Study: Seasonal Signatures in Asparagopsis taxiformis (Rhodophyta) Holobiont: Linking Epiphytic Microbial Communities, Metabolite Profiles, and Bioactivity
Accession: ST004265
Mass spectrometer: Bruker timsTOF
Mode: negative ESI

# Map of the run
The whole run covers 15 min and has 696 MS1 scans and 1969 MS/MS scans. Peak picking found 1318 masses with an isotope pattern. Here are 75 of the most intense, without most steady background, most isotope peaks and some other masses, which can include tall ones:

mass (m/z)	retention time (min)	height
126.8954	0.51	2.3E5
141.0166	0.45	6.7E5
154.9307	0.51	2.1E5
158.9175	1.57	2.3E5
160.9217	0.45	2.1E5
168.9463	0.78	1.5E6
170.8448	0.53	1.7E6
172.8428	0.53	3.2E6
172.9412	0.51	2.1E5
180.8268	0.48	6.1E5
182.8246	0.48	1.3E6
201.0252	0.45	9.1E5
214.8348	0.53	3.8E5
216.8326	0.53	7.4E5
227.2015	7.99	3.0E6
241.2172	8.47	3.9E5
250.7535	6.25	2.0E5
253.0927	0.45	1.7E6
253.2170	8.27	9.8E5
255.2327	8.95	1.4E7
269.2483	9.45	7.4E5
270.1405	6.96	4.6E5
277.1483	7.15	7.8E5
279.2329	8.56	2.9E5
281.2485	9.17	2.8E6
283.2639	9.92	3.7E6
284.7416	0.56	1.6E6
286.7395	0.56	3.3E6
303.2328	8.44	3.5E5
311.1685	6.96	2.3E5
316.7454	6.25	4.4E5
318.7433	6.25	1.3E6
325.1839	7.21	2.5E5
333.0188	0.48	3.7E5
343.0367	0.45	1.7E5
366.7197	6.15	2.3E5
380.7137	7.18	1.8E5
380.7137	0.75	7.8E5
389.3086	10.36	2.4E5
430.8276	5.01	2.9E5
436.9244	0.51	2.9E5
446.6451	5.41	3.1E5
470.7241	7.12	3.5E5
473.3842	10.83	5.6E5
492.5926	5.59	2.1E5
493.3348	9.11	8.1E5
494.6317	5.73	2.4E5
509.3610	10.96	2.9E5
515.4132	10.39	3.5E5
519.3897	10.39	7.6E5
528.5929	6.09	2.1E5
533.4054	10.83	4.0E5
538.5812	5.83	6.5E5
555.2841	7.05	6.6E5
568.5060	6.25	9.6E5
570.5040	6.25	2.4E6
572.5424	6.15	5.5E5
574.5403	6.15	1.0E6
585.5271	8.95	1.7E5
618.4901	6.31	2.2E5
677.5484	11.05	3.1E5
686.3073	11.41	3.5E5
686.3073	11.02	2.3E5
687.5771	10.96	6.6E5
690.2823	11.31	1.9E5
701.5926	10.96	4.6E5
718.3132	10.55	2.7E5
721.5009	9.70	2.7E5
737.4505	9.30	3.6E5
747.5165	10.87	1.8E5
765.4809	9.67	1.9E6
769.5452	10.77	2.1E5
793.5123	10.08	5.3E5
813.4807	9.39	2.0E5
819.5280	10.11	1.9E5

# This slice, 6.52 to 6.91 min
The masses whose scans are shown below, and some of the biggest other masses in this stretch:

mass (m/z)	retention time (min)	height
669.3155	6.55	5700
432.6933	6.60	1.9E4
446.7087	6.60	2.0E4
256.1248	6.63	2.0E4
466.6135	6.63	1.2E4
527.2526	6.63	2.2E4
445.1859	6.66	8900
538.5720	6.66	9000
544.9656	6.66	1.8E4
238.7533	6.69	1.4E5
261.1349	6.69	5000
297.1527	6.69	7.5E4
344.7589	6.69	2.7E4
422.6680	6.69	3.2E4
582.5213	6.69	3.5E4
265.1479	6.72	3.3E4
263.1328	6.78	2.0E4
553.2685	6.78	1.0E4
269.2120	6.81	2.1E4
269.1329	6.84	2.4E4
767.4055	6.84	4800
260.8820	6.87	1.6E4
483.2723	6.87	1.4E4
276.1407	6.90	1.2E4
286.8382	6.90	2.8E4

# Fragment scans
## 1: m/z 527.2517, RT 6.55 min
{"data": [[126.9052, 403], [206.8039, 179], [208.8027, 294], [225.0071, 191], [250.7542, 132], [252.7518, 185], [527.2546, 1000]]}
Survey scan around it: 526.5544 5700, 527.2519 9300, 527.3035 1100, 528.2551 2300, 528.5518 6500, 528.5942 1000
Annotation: Composition C23H43O11S-; not identified further. A better scan would help confirm this. Much of the strong signal is not assigned to this ion.

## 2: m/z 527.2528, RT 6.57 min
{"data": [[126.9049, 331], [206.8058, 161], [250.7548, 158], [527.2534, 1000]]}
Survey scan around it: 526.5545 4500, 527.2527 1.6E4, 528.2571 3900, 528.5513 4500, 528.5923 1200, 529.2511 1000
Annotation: Best ion formula, uncertain: C23H43O11S-. A better scan would help confirm this.

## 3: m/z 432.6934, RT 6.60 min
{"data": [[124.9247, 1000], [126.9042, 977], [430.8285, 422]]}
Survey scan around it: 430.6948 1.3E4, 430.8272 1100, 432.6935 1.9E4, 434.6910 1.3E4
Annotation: Likely inorganic or metal-containing ion. Confidence 0.80.

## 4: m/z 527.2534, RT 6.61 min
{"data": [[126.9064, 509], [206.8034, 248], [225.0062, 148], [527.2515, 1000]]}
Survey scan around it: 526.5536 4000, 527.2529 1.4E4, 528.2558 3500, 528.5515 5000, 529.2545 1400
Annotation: Composition C23H43O11S-; not identified further. A better scan would help confirm this.

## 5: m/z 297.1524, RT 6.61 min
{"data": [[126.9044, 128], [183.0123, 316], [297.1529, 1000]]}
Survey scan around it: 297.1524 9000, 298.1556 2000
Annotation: Likely formula C16H26O3S ([M-H]-, ion C16H25O3S-). A better scan would help confirm this. Confidence 0.93.
Chance of each structure for C16H26O3S [M-H]-: 17% 4-decan-3-ylbenzenesulfonic acid, CCCCCCCC(CC)c1ccc(S(=O)(=O)O)cc1; 6% 4-decan-2-ylbenzenesulfonic acid, CCCCCCCCC(C)c1ccc(S(=O)(=O)O)cc1; 4% 4-decylbenzenesulfonic acid, CCCCCCCCCCc1ccc(S(=O)(=O)O)cc1; 4% 4-decan-5-ylbenzenesulfonic acid, CCCCCC(CCCC)c1ccc(S(=O)(=O)O)cc1; 3% C10-LAS, CCCCCCC(CCC)c1ccc(S(=O)(=O)O)cc1; 66% other
Annotated peaks: 183.0123 C8H7O3S-; 297.1529 C16H25O3S- precursor

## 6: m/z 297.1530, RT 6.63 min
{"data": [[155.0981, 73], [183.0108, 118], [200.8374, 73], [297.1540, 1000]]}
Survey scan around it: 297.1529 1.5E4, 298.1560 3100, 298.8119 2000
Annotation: Composition C16H25O3S-; not identified further. A better scan would help confirm this.

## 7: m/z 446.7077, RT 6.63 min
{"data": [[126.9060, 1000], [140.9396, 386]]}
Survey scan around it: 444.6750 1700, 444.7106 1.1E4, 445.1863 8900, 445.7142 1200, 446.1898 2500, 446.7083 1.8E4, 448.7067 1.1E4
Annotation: Likely inorganic or metal-containing ion. A better scan would help confirm this. Confidence 0.74.

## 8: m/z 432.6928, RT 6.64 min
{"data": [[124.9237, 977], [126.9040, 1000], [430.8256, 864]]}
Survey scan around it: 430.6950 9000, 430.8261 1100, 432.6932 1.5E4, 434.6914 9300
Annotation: Likely inorganic or metal-containing ion. Confidence 0.80.

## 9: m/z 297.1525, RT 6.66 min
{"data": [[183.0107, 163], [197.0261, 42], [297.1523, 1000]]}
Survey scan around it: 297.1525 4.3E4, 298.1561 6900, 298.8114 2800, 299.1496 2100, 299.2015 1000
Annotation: Composition C16H25O3S-; not identified further. A better scan would help confirm this.

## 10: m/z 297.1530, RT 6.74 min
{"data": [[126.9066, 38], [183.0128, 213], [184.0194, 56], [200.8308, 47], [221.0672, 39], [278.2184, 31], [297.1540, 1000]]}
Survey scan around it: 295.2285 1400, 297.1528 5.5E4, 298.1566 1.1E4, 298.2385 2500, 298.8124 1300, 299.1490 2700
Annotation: Likely formula C16H26O3S ([M-H]-, ion C16H25O3S-). Confidence 0.93.
Chance of each structure for C16H26O3S [M-H]-: 23% 4-decan-2-ylbenzenesulfonic acid, CCCCCCCCC(C)c1ccc(S(=O)(=O)O)cc1; 6% 4-decan-3-ylbenzenesulfonic acid, CCCCCCCC(CC)c1ccc(S(=O)(=O)O)cc1; 4% C10-LAS, CCCCCCC(CCC)c1ccc(S(=O)(=O)O)cc1; 4% 4-decan-5-ylbenzenesulfonic acid, CCCCCC(CCCC)c1ccc(S(=O)(=O)O)cc1; 63% other
Annotated peaks: 183.0128 C8H7O3S-; 184.0194 C8H8O3S-•; 297.1540 C16H25O3S- precursor

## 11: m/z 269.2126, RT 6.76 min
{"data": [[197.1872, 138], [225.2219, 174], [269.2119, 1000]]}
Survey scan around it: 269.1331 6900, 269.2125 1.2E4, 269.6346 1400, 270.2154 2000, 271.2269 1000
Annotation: Composition C16H29O3-; not identified further. A better scan would help confirm this. Confidence 0.94.
Annotated peaks: 225.2219 C15H29O- loss of CO2; 269.2119 C16H29O3- precursor

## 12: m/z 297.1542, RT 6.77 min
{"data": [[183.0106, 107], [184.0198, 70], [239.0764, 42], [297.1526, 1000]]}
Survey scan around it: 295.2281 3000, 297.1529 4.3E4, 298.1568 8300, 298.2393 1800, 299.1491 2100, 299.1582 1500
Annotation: Composition C16H25O3S-; not identified further. A better scan would help confirm this.

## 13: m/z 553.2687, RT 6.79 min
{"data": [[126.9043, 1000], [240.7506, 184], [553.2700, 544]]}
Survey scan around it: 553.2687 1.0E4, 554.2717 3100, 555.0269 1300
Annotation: Composition C25H45O11S-; not identified further. A better scan would help confirm this. Much of the strong signal is not assigned to this ion.

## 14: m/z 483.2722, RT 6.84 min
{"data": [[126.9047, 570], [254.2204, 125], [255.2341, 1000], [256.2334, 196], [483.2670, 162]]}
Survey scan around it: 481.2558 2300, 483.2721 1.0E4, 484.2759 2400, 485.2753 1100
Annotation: Probably LPG 16:0, C22H45O9P, as [M-H]-. Confidence 0.82.
Annotated peaks: 255.2341 C16H31O2-

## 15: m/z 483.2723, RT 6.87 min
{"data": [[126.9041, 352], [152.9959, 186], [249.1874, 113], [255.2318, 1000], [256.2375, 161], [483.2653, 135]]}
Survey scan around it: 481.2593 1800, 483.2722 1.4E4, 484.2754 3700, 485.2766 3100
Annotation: A weak lead: LPG 16:0, C22H45O9P, [M-H]-.

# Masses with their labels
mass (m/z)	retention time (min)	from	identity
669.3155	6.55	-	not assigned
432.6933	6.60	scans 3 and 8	probably an inorganic or metal-containing ion
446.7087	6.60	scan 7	probably an inorganic or metal-containing ion
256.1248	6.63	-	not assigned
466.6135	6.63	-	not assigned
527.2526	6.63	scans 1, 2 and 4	probably C23H43O11S- (the spectrum may be mixed)
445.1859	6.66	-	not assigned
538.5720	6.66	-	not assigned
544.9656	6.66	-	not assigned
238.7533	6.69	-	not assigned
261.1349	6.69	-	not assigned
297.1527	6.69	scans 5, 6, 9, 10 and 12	probably C16H26O3S [M-H]-
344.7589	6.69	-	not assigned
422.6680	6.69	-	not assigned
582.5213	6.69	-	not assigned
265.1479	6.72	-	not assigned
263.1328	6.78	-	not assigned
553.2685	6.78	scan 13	probably C25H45O11S- (the spectrum may be mixed)
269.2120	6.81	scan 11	probably C16H29O3-
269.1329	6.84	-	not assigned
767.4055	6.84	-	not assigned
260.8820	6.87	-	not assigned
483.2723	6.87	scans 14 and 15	likely LPG 16:0, C22H45O9P [M-H]-
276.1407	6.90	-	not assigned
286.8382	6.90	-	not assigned